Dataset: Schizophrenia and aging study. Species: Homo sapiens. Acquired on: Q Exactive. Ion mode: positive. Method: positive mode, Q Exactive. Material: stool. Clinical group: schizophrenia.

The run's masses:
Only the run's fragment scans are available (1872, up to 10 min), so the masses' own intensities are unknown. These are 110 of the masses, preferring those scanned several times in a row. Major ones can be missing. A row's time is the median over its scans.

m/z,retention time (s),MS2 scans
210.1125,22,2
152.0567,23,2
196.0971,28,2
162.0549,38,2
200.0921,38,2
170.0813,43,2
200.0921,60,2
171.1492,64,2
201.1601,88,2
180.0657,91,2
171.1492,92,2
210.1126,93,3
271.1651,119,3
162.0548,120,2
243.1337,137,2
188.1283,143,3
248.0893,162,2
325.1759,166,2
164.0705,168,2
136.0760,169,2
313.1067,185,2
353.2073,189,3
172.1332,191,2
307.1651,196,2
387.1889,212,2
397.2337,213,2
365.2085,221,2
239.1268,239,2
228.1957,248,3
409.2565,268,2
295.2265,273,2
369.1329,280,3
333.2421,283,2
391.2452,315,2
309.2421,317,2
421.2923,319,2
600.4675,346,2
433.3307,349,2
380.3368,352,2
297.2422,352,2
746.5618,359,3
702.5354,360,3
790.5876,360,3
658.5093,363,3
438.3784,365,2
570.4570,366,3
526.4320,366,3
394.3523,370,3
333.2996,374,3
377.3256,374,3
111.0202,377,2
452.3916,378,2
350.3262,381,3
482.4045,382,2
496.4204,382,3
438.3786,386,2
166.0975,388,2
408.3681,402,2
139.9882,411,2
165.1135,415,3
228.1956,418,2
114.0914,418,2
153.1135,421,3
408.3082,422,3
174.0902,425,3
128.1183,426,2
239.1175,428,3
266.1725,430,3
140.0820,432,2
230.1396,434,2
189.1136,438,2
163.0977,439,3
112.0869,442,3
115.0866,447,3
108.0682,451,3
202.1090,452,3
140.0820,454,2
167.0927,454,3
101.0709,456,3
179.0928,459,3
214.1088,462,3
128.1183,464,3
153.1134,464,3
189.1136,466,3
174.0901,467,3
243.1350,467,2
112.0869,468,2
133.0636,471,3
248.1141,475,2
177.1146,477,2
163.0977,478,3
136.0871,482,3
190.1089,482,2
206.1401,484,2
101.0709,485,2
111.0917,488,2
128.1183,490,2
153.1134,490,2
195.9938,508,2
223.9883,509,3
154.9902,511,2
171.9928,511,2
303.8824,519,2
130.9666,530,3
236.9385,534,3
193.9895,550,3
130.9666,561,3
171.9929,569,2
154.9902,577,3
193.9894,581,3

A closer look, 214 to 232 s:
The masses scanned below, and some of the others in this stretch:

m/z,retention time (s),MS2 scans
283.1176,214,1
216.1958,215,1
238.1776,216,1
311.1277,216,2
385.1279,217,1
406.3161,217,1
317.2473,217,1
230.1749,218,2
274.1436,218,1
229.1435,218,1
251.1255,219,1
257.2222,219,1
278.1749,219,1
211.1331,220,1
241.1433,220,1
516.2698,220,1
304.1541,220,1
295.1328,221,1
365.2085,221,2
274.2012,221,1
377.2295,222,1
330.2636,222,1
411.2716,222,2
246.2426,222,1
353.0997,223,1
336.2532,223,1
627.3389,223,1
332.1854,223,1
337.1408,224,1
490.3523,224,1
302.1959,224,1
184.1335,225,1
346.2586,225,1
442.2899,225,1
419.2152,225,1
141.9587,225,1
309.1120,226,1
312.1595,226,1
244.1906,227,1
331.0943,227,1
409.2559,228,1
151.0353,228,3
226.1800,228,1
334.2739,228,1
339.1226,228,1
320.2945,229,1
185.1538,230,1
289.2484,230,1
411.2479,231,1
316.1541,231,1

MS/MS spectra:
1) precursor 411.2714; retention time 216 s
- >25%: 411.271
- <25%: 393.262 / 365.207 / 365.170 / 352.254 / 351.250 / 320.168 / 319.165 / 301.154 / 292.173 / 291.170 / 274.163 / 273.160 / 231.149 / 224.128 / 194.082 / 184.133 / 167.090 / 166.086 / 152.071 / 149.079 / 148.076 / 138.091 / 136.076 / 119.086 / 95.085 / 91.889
Tentative composition C21H40NaO6+.

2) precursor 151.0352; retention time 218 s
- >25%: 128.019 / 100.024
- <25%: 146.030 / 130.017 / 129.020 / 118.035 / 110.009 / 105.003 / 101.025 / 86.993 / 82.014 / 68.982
Reads as magnesium adduct ion (MgC5H7N2O2+).

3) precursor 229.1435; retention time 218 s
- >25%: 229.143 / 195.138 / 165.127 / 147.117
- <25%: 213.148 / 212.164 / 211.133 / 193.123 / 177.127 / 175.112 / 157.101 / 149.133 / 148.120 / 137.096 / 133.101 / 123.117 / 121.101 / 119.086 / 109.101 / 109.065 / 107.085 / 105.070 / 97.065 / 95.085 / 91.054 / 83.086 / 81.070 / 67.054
[M+H]+ of C12H20O4. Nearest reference: FA 12:2;O2; the fit is partial.
Peak formulas, by exact mass:
67.054 = C5H7+ (C7H14O4 lost)
81.070 = C6H9+ (C6H12O4 lost)
83.086 = C6H11+ (C6H10O4 lost)
91.054 = C7H7+
95.085 = C7H11+ (C5H10O4 lost)
97.065 = C6H9O+ (C6H12O3 lost)
105.070 = C8H9+
107.085 = C8H11+ (C4H10O4 lost)
109.065 = C7H9O+ (C5H12O3 lost)
109.101 = C8H13+ (C4H8O4 lost)
119.086 = C9H11+
121.101 = C9H13+ (C3H8O4 lost)
123.117 = C9H15+ (C3H6O4 lost)
133.101 = C10H13+
147.117 = C11H15+
157.101 = C12H13+
165.127 = C11H17O+ (CH2O2 + H2O lost)
175.112 = C12H15O+ (3 H2O lost)
193.123 = C12H17O2+ (2 H2O lost)
229.143 = C12H21O4+ precursor

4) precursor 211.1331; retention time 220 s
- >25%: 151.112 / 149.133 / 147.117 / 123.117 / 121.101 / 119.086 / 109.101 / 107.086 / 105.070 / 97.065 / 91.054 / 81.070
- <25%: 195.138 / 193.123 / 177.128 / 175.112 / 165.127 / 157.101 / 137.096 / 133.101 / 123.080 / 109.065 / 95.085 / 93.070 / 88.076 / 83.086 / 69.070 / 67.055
Elutes with scan 3, and together they fit one molecule, C12H20O4, as [M+H]+ there and [M+H-H2O]+ here. So this ion is probably C12H19O3+.
Peak formulas, by exact mass:
67.055 = C5H7+ (C7H12O3 lost)
69.070 = C5H9+ (C7H10O3 lost)
81.070 = C6H9+ (C6H10O3 lost)
83.086 = C6H11+ (C6H8O3 lost)
91.054 = C7H7+ (C5H12O3 lost)
93.070 = C7H9+ (C5H10O3 lost)
95.085 = C7H11+ (C5H8O3 lost)
97.065 = C6H9O+ (C6H10O2 lost)
105.070 = C8H9+ (C4H10O3 lost)
107.086 = C8H11+ (C4H8O3 lost)
109.065 = C7H9O+ (C5H10O2 lost)
109.101 = C8H13+ (C4H6O3 lost)
119.086 = C9H11+ (C3H8O3 lost)
121.101 = C9H13+ (C3H6O3 lost)
123.080 = C8H11O+ (C4H8O2 lost)
123.117 = C9H15+ (C3H4O3 lost)
133.101 = C10H13+ (C2H6O3 lost)
137.096 = C9H13O+ (C3H6O2 lost)
147.117 = C11H15+ (CH2O2 + H2O lost)
149.133 = C11H17+ (CH2O3 lost)
151.112 = C10H15O+ (C2H4O2 lost)
157.101 = C12H13+ (3 H2O lost)
165.127 = C11H17O+ (CH2O2 lost)
175.112 = C12H15O+ (2 H2O lost)
193.123 = C12H17O2+ (H2O lost)

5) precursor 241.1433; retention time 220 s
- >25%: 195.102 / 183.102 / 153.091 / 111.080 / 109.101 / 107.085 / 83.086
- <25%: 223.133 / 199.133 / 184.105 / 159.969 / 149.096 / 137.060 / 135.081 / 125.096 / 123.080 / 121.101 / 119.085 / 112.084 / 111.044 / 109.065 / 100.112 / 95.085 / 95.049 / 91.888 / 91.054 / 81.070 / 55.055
C13H21O4+; most likely C13H20O4 as [M+H]+. No structure assigned.
Peak formulas, by exact mass:
55.055 = C4H7+ (C9H14O4 lost)
81.070 = C6H9+ (C7H12O4 lost)
83.086 = C6H11+ (C7H10O4 lost)
91.054 = C7H7+ (C6H14O4 lost)
95.049 = C6H7O+ (C7H14O3 lost)
95.085 = C7H11+ (C6H10O4 lost)
107.085 = C8H11+ (C5H10O4 lost)
109.065 = C7H9O+ (C6H12O3 lost)
109.101 = C8H13+ (C5H8O4 lost)
111.044 = C6H7O2+ (C7H14O2 lost)
111.080 = C7H11O+ (C6H10O3 lost)
119.085 = C9H11+ (C4H10O4 lost)
121.101 = C9H13+ (C4H8O4 lost)
123.080 = C8H11O+ (C5H10O3 lost)
125.096 = C8H13O+ (C5H8O3 lost)
135.081 = C9H11O+ (C4H10O3 lost)
137.060 = C8H9O2+ (C5H12O2 lost)
149.096 = C10H13O+ (C3H8O3 lost)
153.091 = C9H13O2+ (C4H8O2 lost)
183.102 = C10H15O3+ (C3H6O lost)
195.102 = C11H15O3+ (C2H6O lost)
199.133 = C11H19O3+ (C2H2O lost)
223.133 = C13H19O3+ (H2O lost)

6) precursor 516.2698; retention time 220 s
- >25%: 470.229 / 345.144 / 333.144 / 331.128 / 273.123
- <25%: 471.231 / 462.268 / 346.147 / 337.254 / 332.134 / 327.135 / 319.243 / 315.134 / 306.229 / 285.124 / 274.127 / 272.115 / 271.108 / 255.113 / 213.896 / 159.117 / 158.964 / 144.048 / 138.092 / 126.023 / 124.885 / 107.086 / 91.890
Losses from the precursor: C2H6O to 470.229. Small ions: 138.092 C8H12NO+, 107.086 C8H11+. No confident formula. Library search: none.

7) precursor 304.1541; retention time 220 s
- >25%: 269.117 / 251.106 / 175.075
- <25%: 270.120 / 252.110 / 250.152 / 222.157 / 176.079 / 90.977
Tentatively Diphenolic acid, CC(CCC(=O)O)(c1ccc(O)cc1)c1ccc(O)cc1 (C17H18O4, [M+NH4]+).
Candidates for C17H18O4 [M+NH4]+, with the chance of each:
Diphenolic acid, CC(CCC(=O)O)(c1ccc(O)cc1)c1ccc(O)cc1 0.69
not listed 0.31
Peak formulas, by exact mass:
175.075 = C11H11O2+ (C6H11NO2 lost)
251.106 = C17H15O2+ (2 H2O + NH3 lost)
269.117 = C17H17O3+ (H2O + NH3 lost)

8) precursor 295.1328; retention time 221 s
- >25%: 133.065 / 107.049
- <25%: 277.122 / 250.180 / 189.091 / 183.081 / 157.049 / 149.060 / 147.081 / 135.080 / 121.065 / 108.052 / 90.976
Composition C19H19O3+; not identified further.
Peak formulas, by exact mass:
107.049 = C7H7O+ (C12H12O2 lost)
121.065 = C8H9O+ (C11H10O2 lost)
133.065 = C9H9O+ (C10H10O2 lost)
135.080 = C9H11O+ (C10H8O2 lost)
147.081 = C10H11O+ (C9H8O2 lost)
149.060 = C9H9O2+ (C10H10O lost)
183.081 = C13H11O+ (C6H8O2 lost)
189.091 = C12H13O2+ (C7H6O lost)
277.122 = C19H17O2+ (H2O lost)

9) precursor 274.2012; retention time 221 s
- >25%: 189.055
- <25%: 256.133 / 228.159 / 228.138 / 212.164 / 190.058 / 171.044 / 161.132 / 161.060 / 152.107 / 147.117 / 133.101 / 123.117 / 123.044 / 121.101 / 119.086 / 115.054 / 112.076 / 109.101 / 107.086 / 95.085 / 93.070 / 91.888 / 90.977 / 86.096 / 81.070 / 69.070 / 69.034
Tentative composition C14H28NO4+. This scan alone may not settle the call.
Peak formulas, by exact mass:
69.034 = C4H5O+
69.070 = C5H9+
81.070 = C6H9+ (C8H19NO4 lost)
86.096 = C5H12N+ (C9H16O4 lost)
93.070 = C7H9+
95.085 = C7H11+ (C7H17NO4 lost)
107.086 = C8H11+
109.101 = C8H13+ (C6H15NO4 lost)
112.076 = C6H10NO+ (C8H18O3 lost)
115.054 = C9H7+
119.086 = C9H11+
121.101 = C9H13+
123.044 = C7H7O2+
123.117 = C9H15+ (C5H13NO4 lost)
133.101 = C10H13+
147.117 = C11H15+
161.132 = C12H17+
212.164 = C12H22NO2+ (C2H6O2 lost)
228.159 = C12H22NO3+ (C2H6O lost)

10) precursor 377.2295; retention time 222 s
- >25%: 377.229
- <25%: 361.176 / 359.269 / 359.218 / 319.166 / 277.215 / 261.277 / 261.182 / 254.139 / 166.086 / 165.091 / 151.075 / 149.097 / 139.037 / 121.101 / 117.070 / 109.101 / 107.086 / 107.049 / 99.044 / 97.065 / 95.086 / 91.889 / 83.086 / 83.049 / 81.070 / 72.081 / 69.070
Tentative composition C20H34NaO5+.
Peak formulas, by exact mass:
69.070 = C5H9+
81.070 = C6H9+
83.049 = C5H7O+
83.086 = C6H11+
95.086 = C7H11+
97.065 = C6H9O+
99.044 = C5H7O2+
107.049 = C7H7O+
107.086 = C8H11+
109.101 = C8H13+
117.070 = C9H9+
121.101 = C9H13+
139.037 = C5H8NaO3+
149.097 = C10H13O+
151.075 = C9H11O2+
165.091 = C10H13O2+
261.182 = C15H26NaO2+ (C5H8O3 lost)
277.215 = C18H29O2+ (C2H5NaO3 lost)
377.229 = C20H34NaO5+ precursor

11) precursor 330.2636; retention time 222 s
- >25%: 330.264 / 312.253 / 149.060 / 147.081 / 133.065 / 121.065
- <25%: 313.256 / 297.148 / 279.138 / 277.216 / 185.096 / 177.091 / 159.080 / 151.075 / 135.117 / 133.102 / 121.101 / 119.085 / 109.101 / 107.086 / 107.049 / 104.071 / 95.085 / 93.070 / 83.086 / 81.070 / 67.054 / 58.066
Tentative composition C18H36NO4+.
Peak formulas, by exact mass:
58.066 = C3H8N+
67.054 = C5H7+
81.070 = C6H9+
83.086 = C6H11+
93.070 = C7H9+
95.085 = C7H11+
104.071 = C4H10NO2+
107.049 = C7H7O+
107.086 = C8H11+
109.101 = C8H13+
119.085 = C9H11+
121.065 = C8H9O+
121.101 = C9H13+
133.065 = C9H9O+
133.102 = C10H13+
135.117 = C10H15+
147.081 = C10H11O+
149.060 = C9H9O2+
151.075 = C9H11O2+
159.080 = C11H11O+
177.091 = C11H13O2+
277.216 = C18H29O2+ (2 H2O + NH3 lost)
312.253 = C18H34NO3+ (H2O lost)
330.264 = C18H36NO4+ precursor

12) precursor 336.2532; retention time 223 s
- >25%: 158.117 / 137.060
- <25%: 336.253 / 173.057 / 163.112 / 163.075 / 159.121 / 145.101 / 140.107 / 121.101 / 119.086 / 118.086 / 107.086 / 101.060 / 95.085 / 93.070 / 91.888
Composition C20H34NO3+; not identified further.
Peak formulas, by exact mass:
93.070 = C7H9+
95.085 = C7H11+
101.060 = C5H9O2+
107.086 = C8H11+
118.086 = C5H12NO2+
119.086 = C9H11+
121.101 = C9H13+
137.060 = C8H9O2+ (C12H25NO lost)
140.107 = C8H14NO+ (C12H20O2 lost)
145.101 = C11H13+ (C9H21NO3 lost)
158.117 = C8H16NO2+ (C12H18O lost)
163.075 = C10H11O2+ (C10H23NO lost)
163.112 = C11H15O+ (C9H19NO2 lost)
336.253 = C20H34NO3+ precursor

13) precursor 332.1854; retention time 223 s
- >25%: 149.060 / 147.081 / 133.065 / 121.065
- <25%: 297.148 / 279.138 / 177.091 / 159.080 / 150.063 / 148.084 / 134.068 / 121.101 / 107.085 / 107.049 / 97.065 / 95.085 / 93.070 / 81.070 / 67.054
C19H26NO4+; most likely C19H22O4 as [M+NH4]+. No structure assigned.
Peak formulas, by exact mass:
67.054 = C5H7+
81.070 = C6H9+
93.070 = C7H9+
95.085 = C7H11+
97.065 = C6H9O+
107.049 = C7H7O+
107.085 = C8H11+
121.065 = C8H9O+
121.101 = C9H13+
133.065 = C9H9O+ (C10H17NO3 lost)
147.081 = C10H11O+ (C9H15NO3 lost)
149.060 = C9H9O2+ (C10H17NO2 lost)
159.080 = C11H11O+ (C8H15NO3 lost)
177.091 = C11H13O2+ (C8H13NO2 lost)
279.138 = C19H19O2+ (2 H2O + NH3 lost)
297.148 = C19H21O3+ (H2O + NH3 lost)

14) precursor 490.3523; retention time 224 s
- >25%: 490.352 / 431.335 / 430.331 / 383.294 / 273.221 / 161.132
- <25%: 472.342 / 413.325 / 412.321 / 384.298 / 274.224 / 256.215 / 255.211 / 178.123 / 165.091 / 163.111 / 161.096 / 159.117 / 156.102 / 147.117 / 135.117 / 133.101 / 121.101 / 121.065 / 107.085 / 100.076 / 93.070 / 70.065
C29H48NO5+; most likely C29H47NO5 as [M+H]+. No structure assigned.
Candidates for C29H47NO5 [M+H]+, with the chance of each:
CC(=O)OC1CC(CO)CNC12OC1CC3C4CCC5CC(O)CCC5(C)C4CCC3(C)C1C2C (in silico) 0.15
CC(=O)OC1CCC2(C)C(CCC3C2CCC2(C)C3CC3OC4(NCC(CO)CC4O)C(C)C32)C1 (in silico) 0.03
not listed 0.82
Peak formulas, by exact mass:
70.065 = C4H8N+
93.070 = C7H9+
100.076 = C5H10NO+
107.085 = C8H11+
121.065 = C8H9O+
121.101 = C9H13+
133.101 = C10H13+
135.117 = C10H15+
147.117 = C11H15+
156.102 = C8H14NO2+
159.117 = C12H15+
161.096 = C11H13O+
161.132 = C12H17+
163.111 = C11H15O+
165.091 = C10H13O2+
178.123 = C11H16NO+
255.211 = C19H27+
273.221 = C19H29O+
383.294 = C26H39O2+ (C3H9NO3 lost)
412.321 = C27H42NO2+ (C2H6O3 lost)
430.331 = C27H44NO3+ (C2H4O2 lost)
472.342 = C29H46NO4+ (H2O lost)
490.352 = C29H48NO5+ precursor

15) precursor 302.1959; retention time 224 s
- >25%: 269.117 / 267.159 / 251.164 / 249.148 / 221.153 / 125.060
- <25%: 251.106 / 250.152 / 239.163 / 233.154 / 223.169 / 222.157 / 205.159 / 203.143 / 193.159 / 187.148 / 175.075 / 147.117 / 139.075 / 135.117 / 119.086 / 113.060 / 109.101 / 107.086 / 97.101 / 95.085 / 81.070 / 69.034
C15H28NO5+; most likely C15H24O5 as [M+NH4]+. No structure assigned.
Peak formulas, by exact mass:
69.034 = C4H5O+
81.070 = C6H9+
95.085 = C7H11+
97.101 = C7H13+
107.086 = C8H11+ (C7H17NO5 lost)
109.101 = C8H13+ (C7H15NO5 lost)
113.060 = C6H9O2+ (C9H19NO3 lost)
119.086 = C9H11+
125.060 = C7H9O2+ (C8H19NO3 lost)
135.117 = C10H15+ (C5H13NO5 lost)
139.075 = C8H11O2+ (C7H17NO3 lost)
147.117 = C11H15+
187.148 = C14H19+
193.159 = C13H21O+ (C2H7NO4 lost)
203.143 = C14H19O+
205.159 = C14H21O+
221.153 = C14H21O2+
223.169 = C14H23O2+ (CH5NO3 lost)
239.163 = C14H23O3+ (CH5NO2 lost)
249.148 = C15H21O3+ (2 H2O + NH3 lost)
267.159 = C15H23O4+ (H2O + NH3 lost)

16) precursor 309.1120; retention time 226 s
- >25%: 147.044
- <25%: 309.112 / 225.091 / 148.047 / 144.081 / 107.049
[M+H]+, C19H16O4, C(=O)(C=Cc1ccc(O)cc1)CC(=O)C=Cc1ccc(O)cc1, Bisdemethoxycurcumin [level 2] Ambiguous: 5-hydroxy-1,7-bis(4-hydroxyphenyl)hepta-1,4,6-trien-3-one (O=C(C=Cc1ccc(O)cc1)C=C(O)C=Cc1ccc(O)cc1) fits too.
Peak formulas, by exact mass:
107.049 = C7H7O+
147.044 = C9H7O2+ (C10H10O2 lost)
225.091 = C15H13O2+ (C4H4O2 lost)
309.112 = C19H17O4+ precursor

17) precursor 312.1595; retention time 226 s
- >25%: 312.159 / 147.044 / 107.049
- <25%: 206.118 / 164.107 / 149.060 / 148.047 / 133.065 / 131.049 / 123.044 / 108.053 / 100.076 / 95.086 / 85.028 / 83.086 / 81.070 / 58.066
Composition C19H22NO3+; not identified further.
Peak formulas, by exact mass:
58.066 = C3H8N+
81.070 = C6H9+
83.086 = C6H11+
85.028 = C4H5O2+
95.086 = C7H11+
100.076 = C5H10NO+
107.049 = C7H7O+
123.044 = C7H7O2+ (C12H15NO lost)
131.049 = C9H7O+ (C10H15NO2 lost)
133.065 = C9H9O+ (C10H13NO2 lost)
147.044 = C9H7O2+ (C10H15NO lost)
149.060 = C9H9O2+ (C10H13NO lost)
164.107 = C10H14NO+ (C9H8O2 lost)
206.118 = C12H16NO2+ (C7H6O lost)
312.159 = C19H22NO3+ precursor

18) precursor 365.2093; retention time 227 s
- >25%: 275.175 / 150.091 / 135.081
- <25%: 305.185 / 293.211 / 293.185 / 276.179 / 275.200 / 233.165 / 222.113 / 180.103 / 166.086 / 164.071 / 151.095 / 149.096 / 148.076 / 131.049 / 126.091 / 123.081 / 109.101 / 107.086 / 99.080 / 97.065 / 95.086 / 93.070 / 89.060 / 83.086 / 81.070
Small ions: 150.091 C9H12NO+, 149.096 C10H13O+, 135.081 C9H11O+, 126.091 C7H12NO+, 123.081 C8H11O+, 109.101 C8H13+, 107.086 C8H11+, 99.080 C6H11O+, 97.065 C6H9O+, 95.086 C7H11+, 93.070 C7H9+, 89.060 C4H9O2+, 83.086 C6H11+, 81.070 C6H9+. No confident formula. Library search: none.

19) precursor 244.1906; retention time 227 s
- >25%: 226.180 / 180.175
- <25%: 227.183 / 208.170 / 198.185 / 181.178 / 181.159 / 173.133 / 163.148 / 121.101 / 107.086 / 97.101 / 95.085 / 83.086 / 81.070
C13H26NO3+; most likely C13H25NO3 as [M+H]+. No structure assigned. Likely class: Fatty Acyls.
Candidates for C13H25NO3 [M+H]+, with the chance of each:
13-amino-13-oxotridecanoic acid, NC(=O)CCCCCCCCCCCC(=O)O (in silico) 0.21
not listed 0.79
Peak formulas, by exact mass:
81.070 = C6H9+ (C7H17NO3 lost)
83.086 = C6H11+ (C7H15NO3 lost)
95.085 = C7H11+ (C6H15NO3 lost)
97.101 = C7H13+ (C6H13NO3 lost)
107.086 = C8H11+
121.101 = C9H13+
163.148 = C12H19+
173.133 = C13H17+
180.175 = C12H22N+ (CH2O2 + H2O lost)
181.159 = C12H21O+ (CH5NO2 lost)
198.185 = C12H24NO+ (CH2O2 lost)
208.170 = C13H22NO+ (2 H2O lost)
226.180 = C13H24NO2+ (H2O lost)

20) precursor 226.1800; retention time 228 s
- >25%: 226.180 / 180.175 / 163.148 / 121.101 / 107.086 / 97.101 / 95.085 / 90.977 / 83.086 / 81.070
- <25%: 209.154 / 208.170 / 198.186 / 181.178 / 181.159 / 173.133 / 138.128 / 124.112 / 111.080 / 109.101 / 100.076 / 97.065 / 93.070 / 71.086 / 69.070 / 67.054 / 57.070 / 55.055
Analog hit: FA 13:1;O2 | [M+H-H2O]+ | delta -0.9840 | +HN -O. Ion formula C13H24NO2+. Suggests O replaced by NH (such as acid to amide). Treat the relationship as a lead only.
Peak formulas, by exact mass:
55.055 = C4H7+ (C9H17NO2 lost)
57.070 = C4H9+ (C9H15NO2 lost)
67.054 = C5H7+ (C8H17NO2 lost)
69.070 = C5H9+ (C8H15NO2 lost)
71.086 = C5H11+ (C8H13NO2 lost)
81.070 = C6H9+ (C7H15NO2 lost)
83.086 = C6H11+ (C7H13NO2 lost)
93.070 = C7H9+ (C6H15NO2 lost)
95.085 = C7H11+ (C6H13NO2 lost)
97.065 = C6H9O+ (C7H15NO lost)
97.101 = C7H13+ (C6H11NO2 lost)
100.076 = C5H10NO+ (C8H14O lost)
107.086 = C8H11+ (C5H13NO2 lost)
109.101 = C8H13+ (C5H11NO2 lost)
111.080 = C7H11O+ (C6H13NO lost)
121.101 = C9H13+ (C4H11NO2 lost)
124.112 = C8H14N+ (C5H10O2 lost)
138.128 = C9H16N+ (C4H8O2 lost)
163.148 = C12H19+ (CH5NO2 lost)
180.175 = C12H22N+ (CH2O2 lost)
181.159 = C12H21O+ (CH3NO lost)
226.180 = C13H24NO2+ precursor

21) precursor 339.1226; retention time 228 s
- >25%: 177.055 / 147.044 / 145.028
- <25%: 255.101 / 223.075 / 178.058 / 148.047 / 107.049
Level 2: Demethoxycurcumin | C20H18O5 | [M+H]+ | COc1cc(C=CC(=O)CC(=O)C=Cc2ccc(O)cc2)ccc1O.
Peak formulas, by exact mass:
145.028 = C9H5O2+ (C11H14O3 lost)
147.044 = C9H7O2+ coumaroyl acylium
177.055 = C10H9O3+ feruloyl acylium
223.075 = C15H11O2+ (C5H8O3 lost)
255.101 = C16H15O3+ (C4H4O2 lost)

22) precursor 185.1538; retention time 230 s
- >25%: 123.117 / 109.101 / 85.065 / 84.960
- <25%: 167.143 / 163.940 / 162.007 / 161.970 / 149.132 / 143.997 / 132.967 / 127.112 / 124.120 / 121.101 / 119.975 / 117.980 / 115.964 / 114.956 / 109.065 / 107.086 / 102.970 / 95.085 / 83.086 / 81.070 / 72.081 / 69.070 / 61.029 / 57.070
C11H21O2+; most likely C11H20O2 as [M+H]+. No structure assigned.
Peak formulas, by exact mass:
57.070 = C4H9+ (C7H12O2 lost)
61.029 = C2H5O2+ (C9H16 lost)
69.070 = C5H9+ (C6H12O2 lost)
81.070 = C6H9+ (C5H12O2 lost)
83.086 = C6H11+ (C5H10O2 lost)
85.065 = C5H9O+ (C6H12O lost)
95.085 = C7H11+ (C4H10O2 lost)
107.086 = C8H11+
109.101 = C8H13+ (C3H8O2 lost)
121.101 = C9H13+
123.117 = C9H15+ (C2H6O2 lost)
127.112 = C8H15O+ (C3H6O lost)
149.132 = C11H17+ (2 H2O lost)
167.143 = C11H19O+ (H2O lost)

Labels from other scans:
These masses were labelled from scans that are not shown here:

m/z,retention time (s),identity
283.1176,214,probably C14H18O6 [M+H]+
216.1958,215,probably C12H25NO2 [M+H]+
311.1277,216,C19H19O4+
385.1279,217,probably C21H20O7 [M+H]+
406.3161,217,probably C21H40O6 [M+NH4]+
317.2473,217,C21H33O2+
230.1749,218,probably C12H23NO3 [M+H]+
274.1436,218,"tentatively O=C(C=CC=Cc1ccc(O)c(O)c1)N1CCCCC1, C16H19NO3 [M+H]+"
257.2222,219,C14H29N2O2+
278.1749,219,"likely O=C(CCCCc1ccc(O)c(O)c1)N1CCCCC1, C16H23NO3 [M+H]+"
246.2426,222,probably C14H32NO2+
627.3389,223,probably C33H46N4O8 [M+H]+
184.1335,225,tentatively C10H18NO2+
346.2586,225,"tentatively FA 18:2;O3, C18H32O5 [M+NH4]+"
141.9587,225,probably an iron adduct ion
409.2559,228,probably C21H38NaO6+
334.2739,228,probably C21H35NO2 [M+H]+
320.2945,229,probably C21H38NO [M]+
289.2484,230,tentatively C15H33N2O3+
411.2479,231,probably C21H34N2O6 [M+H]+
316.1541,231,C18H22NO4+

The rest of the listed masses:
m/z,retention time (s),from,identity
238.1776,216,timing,probably [M+Na]+ of the molecule that gives 216.1958 (C12H25NO2)
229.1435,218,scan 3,"tentatively FA 12:2;O2 or an isomer, C12H20O4 [M+H]+"
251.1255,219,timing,probably [M+Na]+ of the molecule that gives 229.1435 (tentatively FA 12:2;O2 or an isomer)
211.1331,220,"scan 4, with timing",probably [M+H-H2O]+ of the molecule that gives 229.1435 (tentatively FA 12:2;O2 or an isomer)
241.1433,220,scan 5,probably C13H20O4 [M+H]+
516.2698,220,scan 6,unknown
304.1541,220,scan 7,"tentatively Diphenolic acid, C17H18O4 [M+NH4]+, usually a lab contaminant"
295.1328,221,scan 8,C19H19O3+
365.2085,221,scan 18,unknown
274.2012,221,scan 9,tentatively C14H28NO4+
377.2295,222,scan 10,tentatively C20H34NaO5+
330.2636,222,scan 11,tentatively C18H36NO4+
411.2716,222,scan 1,tentatively C21H40NaO6+
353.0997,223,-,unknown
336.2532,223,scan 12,C20H34NO3+
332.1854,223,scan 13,probably C19H22O4 [M+NH4]+
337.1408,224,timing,probably [M+Na]+ of the molecule that gives 332.1854 (C19H22O4)
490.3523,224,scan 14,probably C29H47NO5 [M+H]+
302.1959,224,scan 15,probably C15H24O5 [M+NH4]+
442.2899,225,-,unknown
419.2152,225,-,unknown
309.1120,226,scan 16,"putatively Bisdemethoxycurcumin or an isomer, C19H16O4 [M+H]+"
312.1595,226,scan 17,C19H22NO3+
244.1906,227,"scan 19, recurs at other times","probably C13H25NO3 [M+H]+ (perhaps background, or a peak's tail)"
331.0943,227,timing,probably [M+Na]+ of the molecule that gives 309.1120 (putatively Bisdemethoxycurcumin or an isomer)
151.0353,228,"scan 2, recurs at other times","probably a magnesium adduct ion (perhaps background, or a peak's tail)"
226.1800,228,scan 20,C13H24NO2+
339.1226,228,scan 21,"putatively Demethoxycurcumin, C20H18O5 [M+H]+"
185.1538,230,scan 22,probably C11H20O2 [M+H]+

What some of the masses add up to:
- At 215 s, 2 masses probably come from one molecule, C12H25NO2: 216.1958 [M+H]+ and 238.1776 [M+Na]+.
- At 218 s, 3 masses probably come from one molecule, tentatively FA 12:2;O2 or an isomer (C12H20O4): 229.1435 [M+H]+, 251.1255 [M+Na]+ and 211.1331 [M+H-H2O]+.
- At 223 s, 2 masses probably come from one molecule, C19H22O4: 332.1854 [M+NH4]+ and 337.1408 [M+Na]+.
- At 226 s, 2 masses probably come from one molecule, putatively Bisdemethoxycurcumin or an isomer (C19H16O4): 309.1120 [M+H]+ and 331.0943 [M+Na]+.